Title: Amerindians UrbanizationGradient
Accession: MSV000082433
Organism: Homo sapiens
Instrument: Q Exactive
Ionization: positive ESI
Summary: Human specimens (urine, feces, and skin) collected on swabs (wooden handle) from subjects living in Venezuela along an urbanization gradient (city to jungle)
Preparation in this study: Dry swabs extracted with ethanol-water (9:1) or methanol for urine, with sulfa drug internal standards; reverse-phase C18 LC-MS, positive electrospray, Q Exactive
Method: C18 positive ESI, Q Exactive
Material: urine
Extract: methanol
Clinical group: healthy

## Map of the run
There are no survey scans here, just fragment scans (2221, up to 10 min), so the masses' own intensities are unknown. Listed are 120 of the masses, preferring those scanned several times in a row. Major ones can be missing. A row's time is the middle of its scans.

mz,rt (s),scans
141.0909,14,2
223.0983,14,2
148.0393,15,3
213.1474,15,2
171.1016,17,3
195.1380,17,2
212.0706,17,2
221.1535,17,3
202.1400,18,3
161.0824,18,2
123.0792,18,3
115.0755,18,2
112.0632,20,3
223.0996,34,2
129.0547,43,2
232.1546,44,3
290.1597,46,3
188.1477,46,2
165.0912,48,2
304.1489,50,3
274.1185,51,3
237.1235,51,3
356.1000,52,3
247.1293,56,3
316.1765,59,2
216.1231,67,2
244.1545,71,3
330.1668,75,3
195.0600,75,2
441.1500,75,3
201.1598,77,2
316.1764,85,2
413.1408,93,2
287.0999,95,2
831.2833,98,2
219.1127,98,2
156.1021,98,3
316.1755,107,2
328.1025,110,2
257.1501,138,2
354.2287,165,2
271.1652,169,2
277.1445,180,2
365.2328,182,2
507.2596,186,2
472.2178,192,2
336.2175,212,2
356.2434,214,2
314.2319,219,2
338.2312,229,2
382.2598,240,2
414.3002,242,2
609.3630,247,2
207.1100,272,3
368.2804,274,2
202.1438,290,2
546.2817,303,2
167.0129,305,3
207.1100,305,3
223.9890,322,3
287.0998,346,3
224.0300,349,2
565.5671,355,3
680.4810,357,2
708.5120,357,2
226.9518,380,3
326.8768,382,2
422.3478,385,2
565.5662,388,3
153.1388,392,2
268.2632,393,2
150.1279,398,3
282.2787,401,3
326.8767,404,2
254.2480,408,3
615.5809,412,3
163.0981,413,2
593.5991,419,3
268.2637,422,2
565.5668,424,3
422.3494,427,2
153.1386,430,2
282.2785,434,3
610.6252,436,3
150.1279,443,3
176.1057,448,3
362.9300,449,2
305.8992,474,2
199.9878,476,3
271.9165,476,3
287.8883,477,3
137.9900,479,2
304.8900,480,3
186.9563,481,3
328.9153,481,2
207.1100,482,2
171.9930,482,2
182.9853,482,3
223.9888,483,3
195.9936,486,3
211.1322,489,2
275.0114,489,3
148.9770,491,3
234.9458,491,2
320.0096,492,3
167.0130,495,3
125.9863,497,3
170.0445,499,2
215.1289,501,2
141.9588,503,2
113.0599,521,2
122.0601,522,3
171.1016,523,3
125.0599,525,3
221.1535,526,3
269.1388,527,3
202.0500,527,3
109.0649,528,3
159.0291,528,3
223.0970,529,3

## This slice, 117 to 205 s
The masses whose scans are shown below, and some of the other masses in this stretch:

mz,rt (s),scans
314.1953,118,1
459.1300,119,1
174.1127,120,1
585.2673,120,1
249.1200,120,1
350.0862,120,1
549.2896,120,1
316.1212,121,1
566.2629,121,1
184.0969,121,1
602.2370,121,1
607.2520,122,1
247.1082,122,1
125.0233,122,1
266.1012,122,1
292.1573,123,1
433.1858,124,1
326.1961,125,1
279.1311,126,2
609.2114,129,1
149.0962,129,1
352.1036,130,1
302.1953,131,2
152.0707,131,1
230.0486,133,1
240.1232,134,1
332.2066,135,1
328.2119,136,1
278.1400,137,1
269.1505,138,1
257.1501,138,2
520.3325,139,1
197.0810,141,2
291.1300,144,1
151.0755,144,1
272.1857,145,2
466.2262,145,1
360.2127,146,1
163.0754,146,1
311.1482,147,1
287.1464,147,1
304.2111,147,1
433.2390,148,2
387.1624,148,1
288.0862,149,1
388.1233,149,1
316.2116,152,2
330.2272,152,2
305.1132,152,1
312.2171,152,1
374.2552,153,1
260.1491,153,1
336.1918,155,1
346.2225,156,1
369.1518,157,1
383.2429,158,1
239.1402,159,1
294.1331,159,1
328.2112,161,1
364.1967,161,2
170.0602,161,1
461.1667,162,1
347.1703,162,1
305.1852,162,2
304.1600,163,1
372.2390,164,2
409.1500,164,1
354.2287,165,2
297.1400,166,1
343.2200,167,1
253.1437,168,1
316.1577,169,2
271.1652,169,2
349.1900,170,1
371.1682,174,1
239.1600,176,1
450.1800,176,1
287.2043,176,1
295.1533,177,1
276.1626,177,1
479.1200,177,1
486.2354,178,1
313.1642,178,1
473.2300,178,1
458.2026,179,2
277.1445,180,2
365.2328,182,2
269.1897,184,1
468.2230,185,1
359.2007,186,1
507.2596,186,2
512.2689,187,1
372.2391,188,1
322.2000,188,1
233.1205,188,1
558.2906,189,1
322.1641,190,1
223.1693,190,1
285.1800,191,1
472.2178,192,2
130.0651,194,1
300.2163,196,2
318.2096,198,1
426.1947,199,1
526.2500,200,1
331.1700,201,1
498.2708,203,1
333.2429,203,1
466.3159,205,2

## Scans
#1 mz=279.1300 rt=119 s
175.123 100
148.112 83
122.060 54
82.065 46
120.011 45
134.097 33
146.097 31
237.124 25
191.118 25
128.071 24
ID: Small ions: 148.112 C10H14N+, 134.097 C9H12N+, 128.071 C6H10NO2+, 122.060 C7H8NO+, 82.065 C5H8N+. Formula: undetermined. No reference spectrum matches.

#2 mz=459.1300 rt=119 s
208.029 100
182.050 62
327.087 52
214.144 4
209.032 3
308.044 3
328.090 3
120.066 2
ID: [M+H]+ of C16H22N6O8S, probably CSc1nc(NC(=O)NC(C(=O)O)C(C)O)c2ncn(C3OC(CO)C(O)C3O)c2n1.
Structure candidates for C16H22N6O8S [M+H]+, most likely first:
0.74 CSc1nc(NC(=O)NC(C(=O)O)C(C)O)c2ncn(C3OC(CO)C(O)C3O)c2n1
0.26 none of these
Peak assignments:
182.050 = C6H8N5S+
208.029 = C7H6N5OS+
327.087 = C11H15N6O4S+

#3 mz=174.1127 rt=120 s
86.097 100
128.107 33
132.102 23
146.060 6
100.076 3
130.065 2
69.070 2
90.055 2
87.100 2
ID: Tentatively N-acetyl-l-leucine, CC(=O)NC(CC(C)C)C(=O)O or a related isomer (C8H15NO3, [M+H]+).
Peak assignments:
86.097 = C5H12N+
128.107 = C7H14NO+
132.102 = C6H14NO2+

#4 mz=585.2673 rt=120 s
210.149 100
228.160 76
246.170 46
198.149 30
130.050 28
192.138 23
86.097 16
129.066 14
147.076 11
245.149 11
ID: Small ions: 147.076 C5H11N2O3+, 130.050 C5H8NO3+, 129.066 C5H9N2O2+, 86.097 C5H12N+. Often a marker: 86.097 (leucine or isoleucine immonium); isomers are possible. Candidate ion formulas, none certain: C27H41N2O12+ 0.15. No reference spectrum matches.

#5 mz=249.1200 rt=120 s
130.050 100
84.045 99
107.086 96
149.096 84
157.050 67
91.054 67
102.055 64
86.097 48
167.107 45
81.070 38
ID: Small ions: 149.096 C10H13O+, 130.050 C5H8NO3+, 107.086 C8H11+, 102.055 C4H8NO2+, 91.054 C7H7+, 86.097 C5H12N+, 84.045 C4H6NO+, 81.070 C6H9+. Often a marker: 91.054 (benzyl or tropylium), 86.097 (leucine or isoleucine immonium), 84.045 (glutamate or glutamine fragment); isomers are possible. Formula: undetermined. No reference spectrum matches.

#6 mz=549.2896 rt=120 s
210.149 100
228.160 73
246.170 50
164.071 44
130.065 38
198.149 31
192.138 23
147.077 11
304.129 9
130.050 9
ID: Small ions: 147.077 C5H11N2O3+, 130.065 C9H8N+, 130.050 C5H8NO3+. Often a marker: 130.065 (indole methylene); isomers are possible. Formula: undetermined. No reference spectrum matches.

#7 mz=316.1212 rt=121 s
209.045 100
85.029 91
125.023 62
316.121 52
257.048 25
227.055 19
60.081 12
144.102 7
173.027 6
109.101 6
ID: Likely formula C14H22NO5S ([M]+, ion C14H22NO5S+).
Structure candidates for C14H22NO5S [M]+, most likely first:
0.18 CSCc1ccc(C(=O)OC(CC(=O)O)C[N+](C)(C)C)o1 (in silico)
0.82 none of these
Peak assignments:
60.081 = C3H10N+
85.029 = C4H5O2+
109.101 = C8H13+
125.023 = C6H5O3+
144.102 = C7H14NO2+
173.027 = C7H9O3S+
209.045 = C10H9O5+
257.048 = C11H13O5S+
316.121 = C14H22NO5S+ (precursor)

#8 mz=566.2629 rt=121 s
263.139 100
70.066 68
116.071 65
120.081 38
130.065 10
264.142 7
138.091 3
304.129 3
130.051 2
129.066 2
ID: Ion formula probably C29H36N5O7+.
Peak assignments:
70.066 = C4H8N+
116.071 = C5H10NO2+
120.081 = C8H10N+
130.065 = C9H8N+
263.139 = C14H19N2O3+

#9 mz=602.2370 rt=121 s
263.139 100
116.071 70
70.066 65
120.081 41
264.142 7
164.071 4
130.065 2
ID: Ion formula probably C29H36N3O11+.
Peak assignments:
70.066 = C4H8N+
116.071 = C5H10NO2+
120.081 = C8H10N+
164.071 = C9H10NO2+
263.139 = C14H19N2O3+

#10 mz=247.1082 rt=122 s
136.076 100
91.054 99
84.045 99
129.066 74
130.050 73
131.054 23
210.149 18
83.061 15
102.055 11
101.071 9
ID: C13H14N2O3, [M+H]+: Antineoplaston A10 or an isomer (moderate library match). O=C1CCC(NC(=O)Cc2ccccc2)C(=O)N1.
Peak assignments:
83.061 = C4H7N2+
84.045 = C4H6NO+
91.054 = C7H7+
101.071 = C4H9N2O+
129.066 = C5H9N2O2+
136.076 = C8H10NO+

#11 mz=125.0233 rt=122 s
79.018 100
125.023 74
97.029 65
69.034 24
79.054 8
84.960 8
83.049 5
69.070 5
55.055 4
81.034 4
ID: Likely formula C6H4O3 ([M+H]+, ion C6H5O3+).
Structure candidates for C6H4O3 [M+H]+, most likely first:
0.06 2,5-Furandicarboxaldehyde, O=Cc1ccc(C=O)o1
0.04 6-oxopyran-3-carbaldehyde, O=Cc1ccc(=O)oc1
0.04 2-(5-oxofuran-2-ylidene)acetaldehyde, O=CC=C1C=CC(=O)O1
0.03 7,8-dioxabicyclo[4.2.0]octa-1,3,5-trien-2-ol, Oc1cccc2ooc12
0.83 none of these
Peak assignments:
69.034 = C4H5O+
79.018 = C5H3O+
97.029 = C5H5O2+
125.023 = C6H5O3+ (precursor)

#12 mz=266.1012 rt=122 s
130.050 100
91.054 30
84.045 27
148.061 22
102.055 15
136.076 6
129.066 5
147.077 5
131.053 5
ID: [M+H]+ of N-Phenylacetylglutamic acid (C13H15NO5); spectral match. O=C(O)CCC(NC(=O)Cc1ccccc1)C(=O)O.
Peak assignments:
84.045 = C4H6NO+
91.054 = C7H7+ benzyl/tropylium
102.055 = C4H8NO2+
130.050 = C5H8NO3+
148.061 = C5H10NO4+

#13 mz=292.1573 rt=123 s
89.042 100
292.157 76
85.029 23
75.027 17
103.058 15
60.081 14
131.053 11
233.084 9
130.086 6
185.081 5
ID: Ion formula probably C13H26NO4S+. This scan alone may not settle the call.
Peak assignments:
60.081 = C3H10N+
75.027 = C3H7S+
85.029 = C4H5O2+
89.042 = C4H9S+
103.058 = C5H11S+
130.086 = C6H12NO2+
131.053 = C6H11OS+
185.081 = C9H13O4+
233.084 = C10H17O4S+
292.157 = C13H26NO4S+ (precursor)

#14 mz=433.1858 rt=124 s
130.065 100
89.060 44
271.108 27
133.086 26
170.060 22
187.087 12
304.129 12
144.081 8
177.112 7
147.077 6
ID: Small ions: 147.077 C5H11N2O3+, 144.081 C10H10N+, 133.086 C6H13O3+, 130.065 C9H8N+, 89.060 C4H9O2+. Often a marker: 133.086 (polyethylene glycol unit), 130.065 (indole methylene), 89.060 (polyethylene glycol unit); isomers are possible. Formula: undetermined. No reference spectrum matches.

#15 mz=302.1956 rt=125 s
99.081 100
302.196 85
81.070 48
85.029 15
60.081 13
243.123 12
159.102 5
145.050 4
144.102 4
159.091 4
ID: Likely formula C15H27NO5 ([M+H]+, ion C15H28NO5+).
Structure candidates for C15H27NO5 [M+H]+, most likely first:
0.12 CC1CCCC(CC(=O)OC(CC(=O)[O-])C[N+](C)(C)C)O1 (in silico)
0.03 CCC1CCC(CC(=O)OC(CC(=O)[O-])C[N+](C)(C)C)O1 (in silico)
0.85 none of these
Peak assignments:
60.081 = C3H10N+
81.070 = C6H9+
85.029 = C4H5O2+
99.081 = C6H11O+
145.050 = C6H9O4+
159.102 = C8H15O3+
243.123 = C12H19O5+
302.196 = C15H28NO5+ (precursor)

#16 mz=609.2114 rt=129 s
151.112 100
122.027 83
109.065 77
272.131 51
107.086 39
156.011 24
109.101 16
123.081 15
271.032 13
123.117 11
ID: Small ions: 151.112 C10H15O+, 123.117 C9H15+, 123.081 C8H11O+, 109.101 C8H13+, 109.065 C7H9O+, 107.086 C8H11+. Formula: undetermined. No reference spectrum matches.

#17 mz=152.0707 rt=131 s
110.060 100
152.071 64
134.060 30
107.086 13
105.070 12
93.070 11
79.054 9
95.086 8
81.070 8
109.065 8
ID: Composition C8H10NO2+; not identified further.
Peak assignments:
79.054 = C6H7+
81.070 = C6H9+
93.070 = C7H9+
109.065 = C7H9O+
110.060 = C6H8NO+
134.060 = C8H8NO+
152.071 = C8H10NO2+ (precursor)

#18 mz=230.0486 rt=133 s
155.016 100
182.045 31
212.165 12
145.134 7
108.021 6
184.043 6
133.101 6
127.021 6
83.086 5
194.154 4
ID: Ion formula probably C9H12NO4S+. The call may need more than this one scan.
Peak assignments:
83.086 = C6H11+
127.021 = C6H7OS+
155.016 = C7H7O2S+
182.045 = C8H8NO4+
184.043 = C8H10NO2S+

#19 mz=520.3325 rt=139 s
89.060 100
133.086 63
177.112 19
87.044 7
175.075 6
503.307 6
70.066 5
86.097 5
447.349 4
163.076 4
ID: Composition C22H50NO12+; not identified further. Class: Organooxygen compounds.
Peak assignments:
87.044 = C4H7O2+
89.060 = C4H9O2+
133.086 = C6H13O3+
175.075 = C11H11O2+
177.112 = C8H17O4+
503.307 = C22H47O12+

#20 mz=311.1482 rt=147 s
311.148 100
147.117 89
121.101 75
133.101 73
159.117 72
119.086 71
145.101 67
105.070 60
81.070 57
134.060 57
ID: Level 3: related to the [M+H]+ ion of Verrucarol, CC1=CC2OC3CC(O)C(C)(C2(CO)CC1)C31CO1, with +CO2 (+43.9898 Da). 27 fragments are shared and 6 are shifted. So [M+H]+ of C16H22O6. Treat the relationship as a lead only.
Peak assignments:
81.070 = C6H9+
105.070 = C8H9+
119.086 = C9H11+
121.101 = C9H13+
133.101 = C10H13+
145.101 = C11H13+
147.117 = C11H15+
159.117 = C12H15+
311.148 = C16H23O6+ (precursor)

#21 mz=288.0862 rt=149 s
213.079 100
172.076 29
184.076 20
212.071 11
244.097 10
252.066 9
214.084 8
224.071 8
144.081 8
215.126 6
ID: Likely formula C15H13NO5 ([M+H]+, ion C15H14NO5+).
Peak assignments:
144.081 = C10H10N+
172.076 = C11H10NO+
184.076 = C12H10NO+
212.071 = C13H10NO2+
213.079 = C13H11NO2+•
224.071 = C14H10NO2+
244.097 = C14H14NO3+
252.066 = C15H10NO3+

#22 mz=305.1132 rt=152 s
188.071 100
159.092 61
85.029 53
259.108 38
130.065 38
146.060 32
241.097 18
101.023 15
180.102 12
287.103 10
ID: Tentative: 2-(3-carboxypropanoylamino)-3-indol-3-ylpropanoic acid (C15H16N2O5, [M+H]+), O=C(O)CCC(O)=NC(Cc1c[nH]c2ccccc12)C(=O)O, or a close isomer.
Peak assignments:
101.023 = C4H5O3+
130.065 = C9H8N+
146.060 = C9H8NO+
159.092 = C10H11N2+
188.071 = C11H10NO2+
241.097 = C14H13N2O2+
259.108 = C14H15N2O3+
287.103 = C15H15N2O4+

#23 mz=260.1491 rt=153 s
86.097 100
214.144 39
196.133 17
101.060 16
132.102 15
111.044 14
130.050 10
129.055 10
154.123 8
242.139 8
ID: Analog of 3-hydroxypentanoyl leucine (CCC(O)CC(=O)NC(CC(C)C)C(=O)O); mass difference +27.9949, +CO. (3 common, 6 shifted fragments) Likely C12H21NO5, observed as [M+H]+. The formula is firmer than the structure.
Peak assignments:
86.097 = C5H12N+
101.060 = C5H9O2+
111.044 = C6H7O2+
129.055 = C6H9O3+
132.102 = C6H14NO2+
196.133 = C11H18NO2+
214.144 = C11H20NO3+
242.139 = C12H20NO4+

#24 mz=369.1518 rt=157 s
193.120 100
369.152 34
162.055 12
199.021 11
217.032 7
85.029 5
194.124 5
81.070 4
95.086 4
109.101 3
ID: Likely formula C16H26O8 ([M+Na]+, ion C16H26NaO8+).
Peak assignments:
81.070 = C6H9+
85.029 = C4H5O2+
193.120 = C10H18NaO2+
199.021 = C6H8NaO6+
217.032 = C6H10NaO7+
369.152 = C16H26NaO8+ (precursor)

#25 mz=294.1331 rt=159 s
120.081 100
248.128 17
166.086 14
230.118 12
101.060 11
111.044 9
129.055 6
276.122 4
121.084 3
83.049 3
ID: Likely formula C15H19NO5 ([M+H]+, ion C15H20NO5+). Class: Carboxylic acids and derivatives.
Structure candidates for C15H19NO5 [M+H]+, most likely first:
0.22 6-[(1-carboxy-2-phenylethyl)amino]-6-oxohexanoic acid, O=C(O)CCCCC(=O)NC(Cc1ccccc1)C(=O)O (in silico)
0.78 none of these
Peak assignments:
101.060 = C5H9O2+
111.044 = C6H7O2+
120.081 = C8H10N+
129.055 = C6H9O3+
166.086 = C9H12NO2+
230.118 = C14H16NO2+
248.128 = C14H18NO3+
276.122 = C15H18NO4+

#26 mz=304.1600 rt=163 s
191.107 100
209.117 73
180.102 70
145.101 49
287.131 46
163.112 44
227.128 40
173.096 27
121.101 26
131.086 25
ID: Composition C14H26NO4S+; not identified further.
Peak assignments:
121.101 = C9H13+
131.086 = C10H11+
145.101 = C11H13+
163.112 = C11H15O+
173.096 = C12H13O+
180.102 = C10H14NO2+
191.107 = C12H15O2+
209.117 = C12H17O3+
227.128 = C12H19O4+
287.131 = C14H23O4S+

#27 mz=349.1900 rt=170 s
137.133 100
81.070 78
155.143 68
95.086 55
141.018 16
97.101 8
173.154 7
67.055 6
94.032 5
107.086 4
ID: Small ions: 173.154 C10H21O2+, 155.143 C10H19O+, 137.133 C10H17+, 97.101 C7H13+, 95.086 C7H11+, 81.070 C6H9+, 67.055 C5H7+. Candidate ion formulas, none certain: C14H29N4O4S+ 0.19. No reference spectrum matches.

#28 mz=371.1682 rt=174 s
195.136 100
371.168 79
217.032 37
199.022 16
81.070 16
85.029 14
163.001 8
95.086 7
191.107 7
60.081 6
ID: Likely formula C16H28O8 ([M+Na]+, ion C16H28NaO8+).
Peak assignments:
81.070 = C6H9+
85.029 = C4H5O2+
95.086 = C7H11+
191.107 = C12H15O2+
195.136 = C10H20NaO2+
199.022 = C6H8NaO6+
217.032 = C6H10NaO7+
371.168 = C16H28NaO8+ (precursor)

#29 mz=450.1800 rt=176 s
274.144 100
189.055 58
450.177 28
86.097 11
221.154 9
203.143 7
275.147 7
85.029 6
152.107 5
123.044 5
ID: Small ions: 152.107 C9H14NO+, 86.097 C5H12N+, 85.029 C4H5O2+. Candidate ion formulas, none certain: C19H32NO9S+ 0.32. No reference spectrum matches.

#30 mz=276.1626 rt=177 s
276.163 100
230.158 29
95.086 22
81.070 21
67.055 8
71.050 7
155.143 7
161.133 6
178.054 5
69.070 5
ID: C13H26NO3S+ fits the precursor's mass; [M+H]+ of C13H25NO3S. Structure not assigned.
Peak assignments:
67.055 = C5H7+
69.070 = C5H9+
71.050 = C4H7O+
81.070 = C6H9+
95.086 = C7H11+
155.143 = C10H19O+
161.133 = C12H17+
178.054 = C6H12NO3S+
230.158 = C12H24NOS+
276.163 = C13H26NO3S+ (precursor)

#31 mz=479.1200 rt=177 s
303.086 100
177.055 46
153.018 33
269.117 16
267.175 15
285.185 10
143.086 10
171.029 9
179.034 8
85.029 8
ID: Composition C22H23O12+; not identified further.
Peak assignments:
85.029 = C4H5O2+
143.086 = C11H11+
153.018 = C7H5O4+
171.029 = C7H7O5+
177.055 = C10H9O3+
179.034 = C9H7O4+
269.117 = C17H17O3+
303.086 = C16H15O6+

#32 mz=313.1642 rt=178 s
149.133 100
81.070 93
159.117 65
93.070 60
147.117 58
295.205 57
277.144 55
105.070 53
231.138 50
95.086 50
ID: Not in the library, but it fragments like Verrucarol (CC1=CC2OC3CC(O)C(C)(C2(CO)CC1)C31CO1) offset by +46.0055 = +CH2O2. (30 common, 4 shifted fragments) Ion C16H25O6+, neutral C16H24O6. The scaffold is a hypothesis.
Peak assignments:
81.070 = C6H9+
93.070 = C7H9+
95.086 = C7H11+
105.070 = C8H9+
147.117 = C11H15+
149.133 = C11H17+
159.117 = C12H15+
231.138 = C15H19O2+
277.144 = C16H21O4+

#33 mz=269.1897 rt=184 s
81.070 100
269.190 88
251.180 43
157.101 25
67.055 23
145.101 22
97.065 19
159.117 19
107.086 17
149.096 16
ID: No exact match. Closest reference: Dehydroepiandrosterone, CC12CCC3C(CC=C4CC(O)CCC43C)C1CCC2=O ([M+H-H2O]+ 271.2056), shifted by -2.0157 (-H2). 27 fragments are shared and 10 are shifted. That gives C19H25O+. The formula is firmer than the structure.
Peak assignments:
67.055 = C5H7+
81.070 = C6H9+
97.065 = C6H9O+
107.086 = C8H11+
145.101 = C11H13+
157.101 = C12H13+
159.117 = C12H15+
251.180 = C19H23+
269.190 = C19H25O+ (precursor)

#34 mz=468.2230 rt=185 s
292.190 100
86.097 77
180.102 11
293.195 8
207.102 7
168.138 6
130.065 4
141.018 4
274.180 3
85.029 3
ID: Likely formula C23H33NO9 ([M+H]+, ion C23H34NO9+). Class: Organooxygen compounds.
Structure candidates for C23H33NO9 [M+H]+, most likely first:
0.22 COc1cc(CCCCC(=O)N2CCCCC2)ccc1OC1OC(C(=O)O)C(O)C(O)C1O (in silico)
0.78 none of these
Peak assignments:
86.097 = C5H12N+
168.138 = C10H18NO+
180.102 = C10H14NO2+
207.102 = C12H15O3+
292.190 = C17H26NO3+

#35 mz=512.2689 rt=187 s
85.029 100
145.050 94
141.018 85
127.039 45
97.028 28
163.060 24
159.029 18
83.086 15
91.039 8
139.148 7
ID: Likely formula C22H38O12 ([M+NH4]+, ion C22H42NO12+).
Peak assignments:
83.086 = C6H11+
85.029 = C4H5O2+
91.039 = C3H7O3+
97.028 = C5H5O2+
127.039 = C6H7O3+
139.148 = C10H19+
141.018 = C6H5O4+
145.050 = C6H9O4+
159.029 = C6H7O5+
163.060 = C6H11O5+

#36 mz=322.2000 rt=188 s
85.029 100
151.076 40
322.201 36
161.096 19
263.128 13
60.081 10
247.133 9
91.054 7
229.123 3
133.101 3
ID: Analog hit: CAR 5:0 | [M+H]+ | delta +76.0313 | +C6H4. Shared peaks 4, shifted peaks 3. Formula C18H27NO4, [M+H]+. The formula is firmer than the structure.
Peak assignments:
60.081 = C3H10N+
85.029 = C4H5O2+
133.101 = C10H13+
161.096 = C11H13O+
263.128 = C15H19O4+
322.201 = C18H28NO4+ (precursor)

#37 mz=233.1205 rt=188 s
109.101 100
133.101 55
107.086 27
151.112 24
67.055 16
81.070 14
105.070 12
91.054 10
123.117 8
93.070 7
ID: Level 4: C11H21O3S+.
Peak assignments:
67.055 = C5H7+
81.070 = C6H9+
91.054 = C7H7+
93.070 = C7H9+
105.070 = C8H9+
107.086 = C8H11+
109.101 = C8H13+
123.117 = C9H15+
133.101 = C10H13+
151.112 = C10H15O+

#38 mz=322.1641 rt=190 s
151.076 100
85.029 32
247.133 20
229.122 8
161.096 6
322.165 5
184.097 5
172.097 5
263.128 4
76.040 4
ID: Composition C17H24NO5+; not identified further. Class: Carboxylic acids and derivatives.
Peak assignments:
85.029 = C4H5O2+
151.076 = C9H11O2+
161.096 = C11H13O+
172.097 = C8H14NO3+
184.097 = C9H14NO3+
229.122 = C15H17O2+
247.133 = C15H19O3+
263.128 = C15H19O4+
322.165 = C17H24NO5+ (precursor)

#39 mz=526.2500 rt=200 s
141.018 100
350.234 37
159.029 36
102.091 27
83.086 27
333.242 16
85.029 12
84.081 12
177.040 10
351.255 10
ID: Small ions: 102.091 C5H12NO+, 85.029 C4H5O2+, 84.081 C5H10N+, 83.086 C6H11+. Formula: undetermined. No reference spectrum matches.

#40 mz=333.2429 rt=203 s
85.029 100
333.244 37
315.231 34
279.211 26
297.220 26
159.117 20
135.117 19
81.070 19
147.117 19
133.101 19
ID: Composition C21H33O3+; not identified further.
Peak assignments:
81.070 = C6H9+
85.029 = C4H5O2+
133.101 = C10H13+
135.117 = C10H15+
147.117 = C11H15+
159.117 = C12H15+
279.211 = C21H27+
297.220 = C21H29O+
315.231 = C21H31O2+
333.244 = C21H33O3+ (precursor)

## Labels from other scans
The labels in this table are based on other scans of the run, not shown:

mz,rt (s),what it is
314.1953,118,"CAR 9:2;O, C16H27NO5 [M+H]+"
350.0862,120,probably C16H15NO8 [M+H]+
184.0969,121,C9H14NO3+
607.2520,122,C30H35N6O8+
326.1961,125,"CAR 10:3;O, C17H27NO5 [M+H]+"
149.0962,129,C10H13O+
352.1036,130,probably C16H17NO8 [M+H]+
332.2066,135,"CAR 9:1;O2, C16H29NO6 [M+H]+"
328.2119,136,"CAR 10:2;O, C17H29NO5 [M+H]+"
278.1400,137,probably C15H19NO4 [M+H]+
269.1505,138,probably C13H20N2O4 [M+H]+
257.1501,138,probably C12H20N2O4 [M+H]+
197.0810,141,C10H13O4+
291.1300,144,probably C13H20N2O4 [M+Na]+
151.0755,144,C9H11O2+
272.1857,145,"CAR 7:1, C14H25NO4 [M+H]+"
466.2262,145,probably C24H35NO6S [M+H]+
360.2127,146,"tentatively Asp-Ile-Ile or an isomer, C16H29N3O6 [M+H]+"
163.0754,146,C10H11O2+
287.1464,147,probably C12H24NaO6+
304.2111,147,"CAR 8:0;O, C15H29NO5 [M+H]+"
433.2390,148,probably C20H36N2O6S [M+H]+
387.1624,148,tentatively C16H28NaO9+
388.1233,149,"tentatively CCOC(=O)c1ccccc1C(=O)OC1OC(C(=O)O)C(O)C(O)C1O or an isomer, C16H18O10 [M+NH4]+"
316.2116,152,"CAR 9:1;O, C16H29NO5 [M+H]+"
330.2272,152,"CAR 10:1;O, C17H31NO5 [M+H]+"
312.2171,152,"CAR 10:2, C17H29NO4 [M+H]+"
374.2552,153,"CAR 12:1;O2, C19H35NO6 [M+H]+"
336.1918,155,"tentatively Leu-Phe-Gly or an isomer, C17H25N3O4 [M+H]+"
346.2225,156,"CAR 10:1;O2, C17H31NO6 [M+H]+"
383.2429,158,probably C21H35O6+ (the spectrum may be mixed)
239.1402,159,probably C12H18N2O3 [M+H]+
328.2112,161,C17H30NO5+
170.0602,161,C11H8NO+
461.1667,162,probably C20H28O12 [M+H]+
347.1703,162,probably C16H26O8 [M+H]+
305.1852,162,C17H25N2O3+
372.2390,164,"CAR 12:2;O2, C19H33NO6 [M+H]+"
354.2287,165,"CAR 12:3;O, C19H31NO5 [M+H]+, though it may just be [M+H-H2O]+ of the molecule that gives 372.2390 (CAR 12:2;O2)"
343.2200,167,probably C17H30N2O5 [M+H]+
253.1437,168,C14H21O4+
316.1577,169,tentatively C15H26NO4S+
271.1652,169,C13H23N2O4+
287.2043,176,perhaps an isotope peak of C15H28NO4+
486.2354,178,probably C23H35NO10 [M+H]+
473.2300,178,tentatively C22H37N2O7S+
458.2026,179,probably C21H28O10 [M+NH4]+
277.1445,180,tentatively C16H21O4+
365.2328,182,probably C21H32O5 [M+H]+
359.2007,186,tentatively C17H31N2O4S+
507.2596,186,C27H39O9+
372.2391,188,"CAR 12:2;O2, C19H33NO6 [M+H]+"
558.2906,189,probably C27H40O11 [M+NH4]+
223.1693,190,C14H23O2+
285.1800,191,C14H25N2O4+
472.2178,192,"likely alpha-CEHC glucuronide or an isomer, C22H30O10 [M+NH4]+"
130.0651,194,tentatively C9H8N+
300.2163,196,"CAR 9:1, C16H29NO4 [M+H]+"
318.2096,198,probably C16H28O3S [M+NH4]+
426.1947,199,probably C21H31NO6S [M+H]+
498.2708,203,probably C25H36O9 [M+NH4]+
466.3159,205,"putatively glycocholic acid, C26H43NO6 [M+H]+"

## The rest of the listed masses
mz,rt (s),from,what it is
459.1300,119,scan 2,"likely CSc1nc(NC(=O)NC(C(=O)O)C(C)O)c2ncn(C3OC(CO)C(O)C3O)c2n1, C16H22N6O8S [M+H]+"
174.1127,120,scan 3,"tentatively N-acetyl-l-leucine or an isomer, C8H15NO3 [M+H]+"
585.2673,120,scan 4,no label
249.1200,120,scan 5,no label
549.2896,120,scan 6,no label
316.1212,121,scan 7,probably C14H22NO5S [M]+
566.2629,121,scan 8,tentatively C29H36N5O7+
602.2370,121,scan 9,tentatively C29H36N3O11+
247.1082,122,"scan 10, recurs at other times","tentatively Antineoplaston A10 or an isomer, C13H14N2O3 [M+H]+ (perhaps background, or a peak's tail)"
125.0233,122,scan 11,probably C6H4O3 [M+H]+
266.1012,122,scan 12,"putatively N-Phenylacetylglutamic acid, C13H15NO5 [M+H]+"
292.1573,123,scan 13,tentatively C13H26NO4S+
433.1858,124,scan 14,no label
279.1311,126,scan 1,no label
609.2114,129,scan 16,no label
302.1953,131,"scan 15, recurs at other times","probably C15H27NO5 [M+H]+ (perhaps background, or a peak's tail)"
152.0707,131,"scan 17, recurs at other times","C8H10NO2+ (perhaps background, or a peak's tail)"
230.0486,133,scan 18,tentatively C9H12NO4S+
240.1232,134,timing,probably [M+H-NH3]+ of the molecule that gives 257.1501 (C12H20N2O4)
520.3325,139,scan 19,C22H50NO12+
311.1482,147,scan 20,probably C16H22O6 [M+H]+
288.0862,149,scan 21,probably C15H13NO5 [M+H]+
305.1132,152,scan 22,"tentatively 2-(3-carboxypropanoylamino)-3-indol-3-ylpropanoic acid or an isomer, C15H16N2O5 [M+H]+"
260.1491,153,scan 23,probably C12H21NO5 [M+H]+
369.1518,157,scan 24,probably C16H26O8 [M+Na]+
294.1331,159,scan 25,probably C15H19NO5 [M+H]+
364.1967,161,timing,probably [M+NH4]+ of the molecule that gives 369.1518 (C16H26O8)
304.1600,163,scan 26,C14H26NO4S+
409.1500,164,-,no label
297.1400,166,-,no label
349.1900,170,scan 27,no label
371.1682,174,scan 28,probably C16H28O8 [M+Na]+
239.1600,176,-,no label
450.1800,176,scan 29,no label
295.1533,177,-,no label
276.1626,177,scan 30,probably C13H25NO3S [M+H]+
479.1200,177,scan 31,C22H23O12+
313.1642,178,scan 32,C16H25O6+
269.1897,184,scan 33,C19H25O+
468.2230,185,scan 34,probably C23H33NO9 [M+H]+
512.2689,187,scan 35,probably C22H38O12 [M+NH4]+
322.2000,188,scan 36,probably C18H27NO4 [M+H]+
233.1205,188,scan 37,C11H21O3S+
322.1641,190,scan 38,C17H24NO5+
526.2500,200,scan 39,no label
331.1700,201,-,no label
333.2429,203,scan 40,C21H33O3+

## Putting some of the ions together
- At 138 s, 2 masses probably come from one molecule, C12H20N2O4: 257.1501 [M+H]+ and 240.1232 [M+H-NH3]+.
- At 157 s, 2 masses probably come from one molecule, C16H26O8: 369.1518 [M+Na]+ and 364.1967 [M+NH4]+.